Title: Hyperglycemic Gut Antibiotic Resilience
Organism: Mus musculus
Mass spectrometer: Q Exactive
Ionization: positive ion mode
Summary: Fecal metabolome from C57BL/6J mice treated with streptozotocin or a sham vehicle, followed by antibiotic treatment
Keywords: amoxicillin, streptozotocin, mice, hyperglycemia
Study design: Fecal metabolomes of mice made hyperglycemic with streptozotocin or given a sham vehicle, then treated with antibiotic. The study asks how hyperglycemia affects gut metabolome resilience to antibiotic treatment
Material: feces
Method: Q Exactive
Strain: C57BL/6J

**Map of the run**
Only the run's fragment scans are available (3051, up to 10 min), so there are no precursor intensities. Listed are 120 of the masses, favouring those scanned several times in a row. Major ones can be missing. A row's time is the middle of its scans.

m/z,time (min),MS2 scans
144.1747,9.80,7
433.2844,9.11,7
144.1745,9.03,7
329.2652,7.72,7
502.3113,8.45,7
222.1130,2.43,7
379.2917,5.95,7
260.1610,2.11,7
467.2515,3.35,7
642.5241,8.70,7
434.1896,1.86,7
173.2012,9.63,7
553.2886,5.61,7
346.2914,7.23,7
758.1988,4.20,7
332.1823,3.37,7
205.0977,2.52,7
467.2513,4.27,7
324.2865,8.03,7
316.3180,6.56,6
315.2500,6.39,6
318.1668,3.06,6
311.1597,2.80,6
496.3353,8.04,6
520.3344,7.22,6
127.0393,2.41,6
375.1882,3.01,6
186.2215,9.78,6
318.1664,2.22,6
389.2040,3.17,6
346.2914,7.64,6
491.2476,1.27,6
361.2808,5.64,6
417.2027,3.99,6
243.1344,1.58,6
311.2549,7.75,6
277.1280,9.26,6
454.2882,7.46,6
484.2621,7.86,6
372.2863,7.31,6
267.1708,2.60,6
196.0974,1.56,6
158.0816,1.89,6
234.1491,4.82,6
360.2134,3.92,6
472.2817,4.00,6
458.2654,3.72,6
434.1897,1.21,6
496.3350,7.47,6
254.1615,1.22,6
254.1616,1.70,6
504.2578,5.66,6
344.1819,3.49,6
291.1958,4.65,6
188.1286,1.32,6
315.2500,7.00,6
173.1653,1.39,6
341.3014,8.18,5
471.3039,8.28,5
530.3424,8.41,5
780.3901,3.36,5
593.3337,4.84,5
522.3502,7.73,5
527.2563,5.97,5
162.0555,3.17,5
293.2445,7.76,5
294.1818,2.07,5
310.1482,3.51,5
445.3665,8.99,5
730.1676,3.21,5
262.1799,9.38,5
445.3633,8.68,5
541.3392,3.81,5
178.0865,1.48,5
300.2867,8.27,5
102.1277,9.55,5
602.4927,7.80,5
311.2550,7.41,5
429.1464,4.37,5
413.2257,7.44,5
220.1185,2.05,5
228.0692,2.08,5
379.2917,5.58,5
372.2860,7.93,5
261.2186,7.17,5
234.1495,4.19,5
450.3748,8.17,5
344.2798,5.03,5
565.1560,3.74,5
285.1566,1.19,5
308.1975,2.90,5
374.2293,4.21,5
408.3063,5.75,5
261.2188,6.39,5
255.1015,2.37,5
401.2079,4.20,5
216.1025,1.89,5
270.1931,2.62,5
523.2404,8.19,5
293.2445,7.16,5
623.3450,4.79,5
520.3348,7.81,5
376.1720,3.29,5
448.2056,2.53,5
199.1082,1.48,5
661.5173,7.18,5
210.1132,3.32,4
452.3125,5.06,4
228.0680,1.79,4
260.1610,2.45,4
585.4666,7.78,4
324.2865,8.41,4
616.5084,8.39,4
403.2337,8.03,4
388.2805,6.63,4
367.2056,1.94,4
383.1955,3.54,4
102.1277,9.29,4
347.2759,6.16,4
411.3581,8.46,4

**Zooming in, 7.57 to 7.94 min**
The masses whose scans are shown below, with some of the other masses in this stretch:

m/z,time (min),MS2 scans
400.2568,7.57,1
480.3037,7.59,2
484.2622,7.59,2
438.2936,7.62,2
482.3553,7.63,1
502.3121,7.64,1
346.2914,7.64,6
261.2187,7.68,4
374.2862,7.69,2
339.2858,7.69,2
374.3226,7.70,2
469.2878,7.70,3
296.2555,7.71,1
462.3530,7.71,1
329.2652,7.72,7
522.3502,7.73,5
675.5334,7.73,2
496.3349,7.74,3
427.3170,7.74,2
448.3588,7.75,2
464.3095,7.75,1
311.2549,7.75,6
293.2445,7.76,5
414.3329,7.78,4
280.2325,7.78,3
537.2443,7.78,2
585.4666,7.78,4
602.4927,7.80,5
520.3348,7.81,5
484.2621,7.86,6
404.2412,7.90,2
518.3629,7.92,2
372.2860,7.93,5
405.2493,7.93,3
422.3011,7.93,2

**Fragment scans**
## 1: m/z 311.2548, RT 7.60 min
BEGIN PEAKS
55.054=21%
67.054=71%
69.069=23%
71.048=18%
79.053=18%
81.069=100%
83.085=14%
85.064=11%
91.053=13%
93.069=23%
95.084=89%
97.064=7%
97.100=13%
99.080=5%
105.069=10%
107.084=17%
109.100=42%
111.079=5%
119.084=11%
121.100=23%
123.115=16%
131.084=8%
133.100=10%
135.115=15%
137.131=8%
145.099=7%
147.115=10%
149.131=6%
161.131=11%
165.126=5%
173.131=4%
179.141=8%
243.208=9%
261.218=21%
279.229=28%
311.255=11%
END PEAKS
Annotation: The ion is C19H35O3+. This scan alone may not settle the call. Estimated probability 0.91.
Peak assignments: 311.255 = precursor | 279.229 = C18H31O2+ | 261.218 = C18H29O+ | 179.141 = C12H19O+ | 165.126 = C11H17O+ | 161.131 = C12H17+ | 149.131 = C11H17+ | 147.115 = C11H15+ | 145.099 = C11H13+ | 137.131 = C10H17+ | 135.115 = C10H15+ | 133.100 = C10H13+ | 131.084 = C10H11+ | 123.115 = C9H15+ | 121.100 = C9H13+ | 119.084 = C9H11+ | 111.079 = C7H11O+ | 109.100 = C8H13+ | 107.084 = C8H11+ | 105.069 = C8H9+ | 99.080 = C6H11O+ | 97.100 = C7H13+ | 97.064 = C6H9O+ | 95.084 = C7H11+ | 93.069 = C7H9+ | 91.053 = C7H7+ | 85.064 = C5H9O+ | 83.085 = C6H11+ | 81.069 = C6H9+ | 79.053 = C6H7+ | 71.048 = C4H7O+ | 69.069 = C5H9+ | 67.054 = C5H7+ | 55.054 = C4H7+

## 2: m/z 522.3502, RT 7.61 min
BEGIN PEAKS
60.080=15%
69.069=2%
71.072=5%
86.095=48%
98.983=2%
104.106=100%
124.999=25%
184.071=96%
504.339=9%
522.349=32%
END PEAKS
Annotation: Best ion formula, uncertain: C26H53NO7P+. This scan alone may not settle the call. Estimated probability 0.87.
Peak assignments: 522.349 = precursor | 504.339 = C26H51NO6P+ | 184.071 = C5H15NO4P+ | 124.999 = C2H6O4P+ | 104.106 = C5H14NO+ | 86.095 = C5H12N+ | 60.080 = C3H10N+

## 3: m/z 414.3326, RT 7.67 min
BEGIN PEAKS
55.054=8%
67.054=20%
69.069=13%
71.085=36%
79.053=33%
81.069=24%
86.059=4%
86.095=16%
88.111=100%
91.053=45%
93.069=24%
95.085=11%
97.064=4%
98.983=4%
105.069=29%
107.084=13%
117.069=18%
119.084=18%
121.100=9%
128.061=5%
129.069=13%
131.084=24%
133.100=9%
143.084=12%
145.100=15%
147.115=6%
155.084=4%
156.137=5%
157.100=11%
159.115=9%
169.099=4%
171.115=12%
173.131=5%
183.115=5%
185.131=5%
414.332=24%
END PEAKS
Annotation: The ion is C27H44NO2+. This scan alone may not settle the call. Estimated probability 0.91.
Peak assignments: 414.332 = precursor | 185.131 = C14H17+ | 183.115 = C14H15+ | 173.131 = C13H17+ | 171.115 = C13H15+ | 159.115 = C12H15+ | 157.100 = C12H13+ | 156.137 = C9H18NO+ | 147.115 = C11H15+ | 145.100 = C11H13+ | 143.084 = C11H11+ | 133.100 = C10H13+ | 131.084 = C10H11+ | 129.069 = C10H9+ | 121.100 = C9H13+ | 119.084 = C9H11+ | 117.069 = C9H9+ | 107.084 = C8H11+ | 105.069 = C8H9+ | 95.085 = C7H11+ | 93.069 = C7H9+ | 91.053 = C7H7+ | 88.111 = C5H14N+ | 86.095 = C5H12N+ | 81.069 = C6H9+ | 79.053 = C6H7+ | 71.085 = C5H11+ | 69.069 = C5H9+ | 67.054 = C5H7+ | 55.054 = C4H7+

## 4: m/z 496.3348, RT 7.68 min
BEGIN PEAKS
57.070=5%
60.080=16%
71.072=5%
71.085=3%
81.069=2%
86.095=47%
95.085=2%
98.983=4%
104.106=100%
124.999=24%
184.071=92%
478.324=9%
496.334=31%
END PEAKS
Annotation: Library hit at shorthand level: LPC 16:0 | C24H51NO7P | [M]+. Compound class: lysophosphatidylcholine.
Peak assignments: 496.334 = precursor | 478.324 = C24H49NO6P+ | 184.071 = C5H15NO4P+ | 124.999 = C2H6O4P+ | 104.106 = C5H14NO+ | 98.983 = H4O4P+ | 95.085 = C7H11+ | 86.095 = C5H12N+ | 81.069 = C6H9+ | 71.085 = C5H11+ | 60.080 = C3H10N+ | 57.070 = C4H9+

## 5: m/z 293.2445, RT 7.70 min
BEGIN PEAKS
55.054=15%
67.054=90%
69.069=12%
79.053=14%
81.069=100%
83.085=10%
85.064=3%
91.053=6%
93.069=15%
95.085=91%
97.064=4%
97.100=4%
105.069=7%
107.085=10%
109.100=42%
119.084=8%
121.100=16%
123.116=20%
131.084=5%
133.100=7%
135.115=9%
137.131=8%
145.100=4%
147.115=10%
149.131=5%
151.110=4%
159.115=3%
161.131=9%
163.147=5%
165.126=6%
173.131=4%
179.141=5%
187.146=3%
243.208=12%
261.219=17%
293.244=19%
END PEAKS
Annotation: Tentatively the lipid FA 18:3 methyl ester (C19H32O2, [M+H]+). This scan alone may not settle the call. Estimated probability 0.65.
Peak assignments: 293.244 = precursor | 261.219 = C18H29O+ | 243.208 = C18H27+ | 179.141 = C12H19O+ | 165.126 = C11H17O+ | 163.147 = C12H19+ | 161.131 = C12H17+ | 151.110 = C10H15O+ | 149.131 = C11H17+ | 147.115 = C11H15+ | 137.131 = C10H17+ | 135.115 = C10H15+ | 133.100 = C10H13+ | 131.084 = C10H11+ | 123.116 = C9H15+ | 121.100 = C9H13+ | 119.084 = C9H11+ | 109.100 = C8H13+ | 107.085 = C8H11+ | 105.069 = C8H9+ | 97.100 = C7H13+ | 95.085 = C7H11+ | 93.069 = C7H9+ | 91.053 = C7H7+ | 83.085 = C6H11+ | 81.069 = C6H9+ | 79.053 = C6H7+ | 69.069 = C5H9+ | 67.054 = C5H7+ | 55.054 = C4H7+

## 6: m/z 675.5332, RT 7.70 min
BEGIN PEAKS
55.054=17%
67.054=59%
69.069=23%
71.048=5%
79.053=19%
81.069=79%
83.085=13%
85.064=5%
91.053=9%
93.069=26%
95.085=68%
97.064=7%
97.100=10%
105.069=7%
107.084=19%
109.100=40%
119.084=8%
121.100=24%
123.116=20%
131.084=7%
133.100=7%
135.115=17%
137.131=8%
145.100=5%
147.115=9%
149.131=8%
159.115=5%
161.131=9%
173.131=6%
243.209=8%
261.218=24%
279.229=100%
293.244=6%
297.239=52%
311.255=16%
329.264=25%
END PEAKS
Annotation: Small ions: 97.100 C7H13+, 83.085 C6H11+, 69.069 C5H9+, 55.054 C4H7+. Formula candidates: C45H71O4+, score 0.21; C38H75O9+, score 0.08.

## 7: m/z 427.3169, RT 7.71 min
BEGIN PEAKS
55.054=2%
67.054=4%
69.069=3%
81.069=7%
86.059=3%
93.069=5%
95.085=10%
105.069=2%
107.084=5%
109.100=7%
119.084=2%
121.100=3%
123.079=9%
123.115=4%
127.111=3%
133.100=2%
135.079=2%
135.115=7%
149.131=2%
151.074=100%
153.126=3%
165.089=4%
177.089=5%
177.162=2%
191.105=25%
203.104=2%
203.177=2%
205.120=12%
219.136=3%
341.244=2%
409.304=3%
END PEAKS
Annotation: Best ion formula, uncertain: C28H43O3+. This scan alone may not settle the call. Estimated probability 0.72.
Peak assignments: 205.120 = C13H17O2+ | 191.105 = C12H15O2+ | 177.089 = C11H13O2+ | 151.074 = C9H11O2+ | 135.115 = C10H15+ | 123.079 = C8H11O+ | 109.100 = C8H13+ | 107.084 = C8H11+ | 95.085 = C7H11+ | 93.069 = C7H9+ | 81.069 = C6H9+
Possible structures for C28H42O3 [M+H]+ (probability): 13'-Hydroxy-gamma-tocotrienol, CC(=CCCC(C)=CCCC(C)=CCCC1(C)CCc2cc(O)c(C)c(C)c2O1)CO 0.14 | CC(C)=CCCC(C)=CCCC(C)=CCCC(C)(O)CCC1=CC(=O)C(C)=C(C)C1=O 0.03 | CC(C)=CCCC(C)=CCCC(C)=CCCC1(C)CCc2c(C)c(OO)cc(C)c2O1 0.03 | not listed 0.80

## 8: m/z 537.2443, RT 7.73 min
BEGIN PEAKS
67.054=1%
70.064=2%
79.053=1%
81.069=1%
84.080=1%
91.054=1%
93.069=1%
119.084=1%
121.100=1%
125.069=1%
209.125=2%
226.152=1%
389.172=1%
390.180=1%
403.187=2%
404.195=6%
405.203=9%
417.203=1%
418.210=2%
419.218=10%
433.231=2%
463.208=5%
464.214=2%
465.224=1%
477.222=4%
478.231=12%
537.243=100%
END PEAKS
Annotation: C32H33N4O4+; most likely C32H32N4O4 as [M+H]+. No structure assigned. Estimated probability 0.81. Likely class: Tetrapyrroles and derivatives. This scan alone may not settle the call.
Peak assignments: 537.243 = precursor | 477.222 = C31H29N2O3+ | 465.224 = C29H29N4O2+ | 463.208 = C29H27N4O2+ | 433.231 = C30H29N2O+ | 418.210 = C25H28N3O3+ | 404.195 = C24H26N3O3+ | 403.187 = C26H27O4+ | 390.180 = C23H24N3O3+ | 209.125 = C6H17N4O4+ | 125.069 = C6H9N2O+ | 121.100 = C9H13+ | 119.084 = C9H11+ | 93.069 = C7H9+ | 91.054 = C7H7+ | 84.080 = C5H10N+ | 81.069 = C6H9+ | 79.053 = C6H7+ | 70.064 = C4H8N+ | 67.054 = C5H7+
Possible structures for C32H32N4O4 [M+H]+ (probability): C=Cc1c(C)c2cc3cc(C)c(cc4nc(cc5nc(cc1[nH]2)C(C)=C5CCC(=O)O)C(CCC(=O)O)=C4C)[nH]3 0.21 | CCC1=C(C)C2=CC3=NC(=CC4=NC(=CC5=NC(=CC1=N2)C(C)=C5)C(C)=C4CCC(=O)O)C(CCC(=O)O)=C3C 0.10 | C=Cc1c(C)c2cc3nc(cc4[nH]c(cc5nc(cc1[nH]2)C(C)=C5CC)c(C)c4C(=O)O)C(CCC(=O)O)=C3C 0.03 | not listed 0.66

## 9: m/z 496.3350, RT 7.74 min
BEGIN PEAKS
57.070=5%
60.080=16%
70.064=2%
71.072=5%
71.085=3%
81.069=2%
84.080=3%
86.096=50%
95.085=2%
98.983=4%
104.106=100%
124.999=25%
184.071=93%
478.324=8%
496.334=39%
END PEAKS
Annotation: [M]+ of LPC 16:0, C24H51NO7P; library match, given at the level the spectrum supports. The spectrum gives chain length, not branching or attachment site.
Peak assignments: 496.334 = precursor | 478.324 = C24H49NO6P+ | 184.071 = C5H15NO4P+ | 124.999 = C2H6O4P+ | 104.106 = C5H14NO+ | 98.983 = H4O4P+ | 95.085 = C7H11+ | 86.096 = C5H12N+ | 81.069 = C6H9+ | 71.085 = C5H11+ | 60.080 = C3H10N+ | 57.070 = C4H9+

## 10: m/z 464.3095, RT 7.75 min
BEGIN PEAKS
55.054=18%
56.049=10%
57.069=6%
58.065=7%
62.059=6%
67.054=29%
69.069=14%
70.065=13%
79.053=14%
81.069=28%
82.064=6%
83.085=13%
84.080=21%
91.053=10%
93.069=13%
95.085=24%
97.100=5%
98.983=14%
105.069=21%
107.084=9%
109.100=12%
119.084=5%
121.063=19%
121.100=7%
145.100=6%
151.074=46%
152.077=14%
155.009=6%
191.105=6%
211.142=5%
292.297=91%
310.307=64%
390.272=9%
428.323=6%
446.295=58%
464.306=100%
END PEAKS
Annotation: Small ions: 97.100 C7H13+, 84.080 C5H10N+, 83.085 C6H11+, 70.065 C4H8N+, 69.069 C5H9+, 62.059 C2H8NO+, 58.065 C3H8N+, 57.069 C4H9+, 56.049 C3H6N+, 55.054 C4H7+. Often a marker: 84.080 (lysine or pipecolate immonium); isomers are possible.

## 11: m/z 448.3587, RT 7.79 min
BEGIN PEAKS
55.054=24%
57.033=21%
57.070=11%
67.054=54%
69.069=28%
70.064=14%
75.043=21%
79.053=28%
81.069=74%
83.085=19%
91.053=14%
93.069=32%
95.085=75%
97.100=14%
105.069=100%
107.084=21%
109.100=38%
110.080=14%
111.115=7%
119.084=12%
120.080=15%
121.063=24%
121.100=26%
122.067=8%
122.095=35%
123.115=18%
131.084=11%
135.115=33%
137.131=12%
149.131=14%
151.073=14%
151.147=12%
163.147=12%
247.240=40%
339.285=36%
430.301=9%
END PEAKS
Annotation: Best ion formula, uncertain: C24H50NO6+. Estimated probability 0.85.
Peak assignments: 339.285 = C21H39O3+ | 163.147 = C12H19+ | 151.147 = C11H19+ | 151.073 = C9H11O2+ | 149.131 = C11H17+ | 137.131 = C10H17+ | 135.115 = C10H15+ | 131.084 = C10H11+ | 123.115 = C9H15+ | 121.100 = C9H13+ | 121.063 = C8H9O+ | 119.084 = C9H11+ | 111.115 = C8H15+ | 109.100 = C8H13+ | 107.084 = C8H11+ | 105.069 = C8H9+ | 97.100 = C7H13+ | 95.085 = C7H11+ | 93.069 = C7H9+ | 91.053 = C7H7+ | 83.085 = C6H11+ | 81.069 = C6H9+ | 79.053 = C6H7+ | 75.043 = C3H7O2+ | 69.069 = C5H9+ | 67.054 = C5H7+ | 57.070 = C4H9+ | 57.033 = C3H5O+ | 55.054 = C4H7+

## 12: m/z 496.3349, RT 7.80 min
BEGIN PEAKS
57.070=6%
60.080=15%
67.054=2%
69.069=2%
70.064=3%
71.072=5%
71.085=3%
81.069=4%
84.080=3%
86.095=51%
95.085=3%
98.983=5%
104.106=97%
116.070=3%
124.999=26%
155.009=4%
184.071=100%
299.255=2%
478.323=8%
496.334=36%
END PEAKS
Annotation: Lipid LPC 16:0 (C24H51NO7P, [M]+), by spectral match. Branching and the place of the chain on the backbone are not determined.
Peak assignments: 184.071 = C5H15NO4P+ | 124.999 = C2H6O4P+ | 104.106 = C5H14NO+ | 98.983 = H4O4P+ | 95.085 = C7H11+ | 86.095 = C5H12N+ | 81.069 = C6H9+ | 71.085 = C5H11+ | 67.054 = C5H7+ | 60.080 = C3H10N+ | 57.070 = C4H9+

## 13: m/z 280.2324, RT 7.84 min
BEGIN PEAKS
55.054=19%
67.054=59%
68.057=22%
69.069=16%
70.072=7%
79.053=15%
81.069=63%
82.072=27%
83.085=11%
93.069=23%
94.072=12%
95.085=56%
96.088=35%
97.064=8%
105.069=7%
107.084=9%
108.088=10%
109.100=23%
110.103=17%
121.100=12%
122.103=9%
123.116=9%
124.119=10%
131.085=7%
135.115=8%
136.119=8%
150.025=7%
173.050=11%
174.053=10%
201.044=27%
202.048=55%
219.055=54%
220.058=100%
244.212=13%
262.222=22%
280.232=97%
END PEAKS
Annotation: Precursor loses H2O to 262.222, 2 H2O to 244.212. Small ions: 83.085 C6H11+, 69.069 C5H9+, 55.054 C4H7+.

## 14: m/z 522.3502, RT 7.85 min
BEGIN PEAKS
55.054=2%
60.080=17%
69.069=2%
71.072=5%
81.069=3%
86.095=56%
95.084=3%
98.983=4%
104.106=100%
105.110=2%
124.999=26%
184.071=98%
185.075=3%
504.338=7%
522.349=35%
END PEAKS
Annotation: Best ion formula, uncertain: C26H53NO7P+. Estimated probability 0.85. Likely class: Glycerophospholipids. This scan alone may not settle the call.
Peak assignments: 184.071 = C5H15NO4P+ | 124.999 = C2H6O4P+ | 104.106 = C5H14NO+ | 86.095 = C5H12N+ | 60.080 = C3H10N+

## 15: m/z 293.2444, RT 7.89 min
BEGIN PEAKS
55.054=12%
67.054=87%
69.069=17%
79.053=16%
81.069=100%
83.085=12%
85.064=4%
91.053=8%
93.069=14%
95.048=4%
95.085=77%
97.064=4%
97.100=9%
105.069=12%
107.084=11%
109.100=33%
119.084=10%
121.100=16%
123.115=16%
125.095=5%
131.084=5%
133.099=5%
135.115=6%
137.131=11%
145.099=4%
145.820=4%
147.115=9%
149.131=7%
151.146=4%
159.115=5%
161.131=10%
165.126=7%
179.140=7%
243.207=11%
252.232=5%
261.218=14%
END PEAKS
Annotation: Tentatively the lipid FA 18:3 methyl ester (C19H32O2, [M+H]+). This scan alone may not settle the call. Estimated probability 0.65.
Peak assignments: 165.126 = C11H17O+ | 161.131 = C12H17+ | 159.115 = C12H15+ | 151.146 = C11H19+ | 149.131 = C11H17+ | 147.115 = C11H15+ | 137.131 = C10H17+ | 135.115 = C10H15+ | 131.084 = C10H11+ | 125.095 = C8H13O+ | 123.115 = C9H15+ | 121.100 = C9H13+ | 119.084 = C9H11+ | 109.100 = C8H13+ | 107.084 = C8H11+ | 105.069 = C8H9+ | 97.100 = C7H13+ | 97.064 = C6H9O+ | 95.085 = C7H11+ | 95.048 = C6H7O+ | 93.069 = C7H9+ | 91.053 = C7H7+ | 85.064 = C5H9O+ | 83.085 = C6H11+ | 81.069 = C6H9+ | 79.053 = C6H7+ | 69.069 = C5H9+ | 67.054 = C5H7+ | 55.054 = C4H7+

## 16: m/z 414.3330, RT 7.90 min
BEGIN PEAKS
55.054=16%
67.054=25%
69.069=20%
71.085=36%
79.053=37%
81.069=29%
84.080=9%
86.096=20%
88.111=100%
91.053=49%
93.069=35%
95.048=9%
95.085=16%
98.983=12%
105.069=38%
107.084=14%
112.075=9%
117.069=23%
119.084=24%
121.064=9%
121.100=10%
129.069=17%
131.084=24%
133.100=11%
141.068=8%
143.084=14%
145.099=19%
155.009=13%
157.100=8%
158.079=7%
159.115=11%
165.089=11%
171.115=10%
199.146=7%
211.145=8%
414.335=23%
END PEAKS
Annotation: The ion is C27H44NO2+. This scan alone may not settle the call. Estimated probability 0.92.
Peak assignments: 414.335 = precursor | 199.146 = C15H19+ | 171.115 = C13H15+ | 165.089 = C10H13O2+ | 159.115 = C12H15+ | 157.100 = C12H13+ | 145.099 = C11H13+ | 143.084 = C11H11+ | 141.068 = C11H9+ | 133.100 = C10H13+ | 131.084 = C10H11+ | 129.069 = C10H9+ | 121.100 = C9H13+ | 121.064 = C8H9O+ | 119.084 = C9H11+ | 117.069 = C9H9+ | 112.075 = C6H10NO+ | 107.084 = C8H11+ | 105.069 = C8H9+ | 95.085 = C7H11+ | 95.048 = C6H7O+ | 93.069 = C7H9+ | 91.053 = C7H7+ | 88.111 = C5H14N+ | 86.096 = C5H12N+ | 84.080 = C5H10N+ | 81.069 = C6H9+ | 79.053 = C6H7+ | 71.085 = C5H11+ | 69.069 = C5H9+ | 67.054 = C5H7+ | 55.054 = C4H7+

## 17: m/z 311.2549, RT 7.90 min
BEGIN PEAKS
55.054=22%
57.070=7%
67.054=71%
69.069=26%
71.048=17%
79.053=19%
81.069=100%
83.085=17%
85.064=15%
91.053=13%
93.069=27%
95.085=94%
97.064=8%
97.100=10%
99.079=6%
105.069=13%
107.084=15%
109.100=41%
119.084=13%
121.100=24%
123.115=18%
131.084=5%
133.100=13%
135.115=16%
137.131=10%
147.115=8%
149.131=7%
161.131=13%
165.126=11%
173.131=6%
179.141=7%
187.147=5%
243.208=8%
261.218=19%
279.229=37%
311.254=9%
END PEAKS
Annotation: Best ion formula, uncertain: C19H35O3+. This scan alone may not settle the call. Estimated probability 0.84.
Peak assignments: 279.229 = C18H31O2+ | 243.208 = C18H27+ | 165.126 = C11H17O+ | 161.131 = C12H17+ | 149.131 = C11H17+ | 147.115 = C11H15+ | 137.131 = C10H17+ | 135.115 = C10H15+ | 133.100 = C10H13+ | 131.084 = C10H11+ | 123.115 = C9H15+ | 121.100 = C9H13+ | 119.084 = C9H11+ | 109.100 = C8H13+ | 107.084 = C8H11+ | 105.069 = C8H9+ | 99.079 = C6H11O+ | 97.100 = C7H13+ | 97.064 = C6H9O+ | 95.085 = C7H11+ | 93.069 = C7H9+ | 91.053 = C7H7+ | 85.064 = C5H9O+ | 83.085 = C6H11+ | 81.069 = C6H9+ | 79.053 = C6H7+ | 71.048 = C4H7O+ | 69.069 = C5H9+ | 67.054 = C5H7+ | 57.070 = C4H9+ | 55.054 = C4H7+

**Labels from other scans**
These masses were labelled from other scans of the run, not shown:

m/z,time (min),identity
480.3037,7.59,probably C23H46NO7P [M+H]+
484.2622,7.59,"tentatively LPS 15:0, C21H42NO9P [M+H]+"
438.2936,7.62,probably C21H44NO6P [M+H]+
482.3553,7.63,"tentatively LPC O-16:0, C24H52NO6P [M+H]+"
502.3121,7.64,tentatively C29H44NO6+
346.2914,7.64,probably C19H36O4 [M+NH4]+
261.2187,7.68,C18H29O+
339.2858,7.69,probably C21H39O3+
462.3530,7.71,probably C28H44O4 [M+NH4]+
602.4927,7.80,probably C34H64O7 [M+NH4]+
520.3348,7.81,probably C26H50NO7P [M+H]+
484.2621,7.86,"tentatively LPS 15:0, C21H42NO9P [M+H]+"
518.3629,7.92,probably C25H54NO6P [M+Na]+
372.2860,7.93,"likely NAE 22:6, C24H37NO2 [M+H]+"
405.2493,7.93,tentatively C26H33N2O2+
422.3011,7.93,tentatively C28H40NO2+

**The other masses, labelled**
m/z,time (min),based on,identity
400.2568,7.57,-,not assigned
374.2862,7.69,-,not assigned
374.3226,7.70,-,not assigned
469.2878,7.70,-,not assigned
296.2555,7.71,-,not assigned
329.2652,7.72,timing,probably [M+H]+ of the molecule that gives 346.2914 (C19H36O4)
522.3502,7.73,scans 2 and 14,tentatively C26H53NO7P+
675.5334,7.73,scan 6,not assigned
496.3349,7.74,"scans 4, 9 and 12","putatively LPC 16:0, C24H51NO7P [M]+"
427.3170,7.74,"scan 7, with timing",probably [M+H-H2O]+ of the molecule that gives 462.3530 (C28H44O4)
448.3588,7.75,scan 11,tentatively C24H50NO6+
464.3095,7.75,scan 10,not assigned
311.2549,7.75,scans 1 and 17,probably C19H35O3+
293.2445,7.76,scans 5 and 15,"tentatively FA 18:3 methyl ester, C19H32O2 [M+H]+"
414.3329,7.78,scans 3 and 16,probably C27H44NO2+
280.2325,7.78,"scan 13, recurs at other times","not assigned (perhaps background, or a peak's tail)"
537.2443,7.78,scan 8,probably C32H32N4O4 [M+H]+
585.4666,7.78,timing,probably [M+H]+ of the molecule that gives 602.4927 (C34H64O7)
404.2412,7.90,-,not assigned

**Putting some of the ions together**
- At 7.64 min, 2 masses probably come from one molecule, C19H36O4: 346.2914 [M+NH4]+ and 329.2652 [M+H]+.
- At 7.71 min, 2 masses probably come from one molecule, C28H44O4: 462.3530 [M+NH4]+ and 427.3170 [M+H-H2O]+.
- At 7.80 min, 2 masses probably come from one molecule, C34H64O7: 602.4927 [M+NH4]+ and 585.4666 [M+H]+.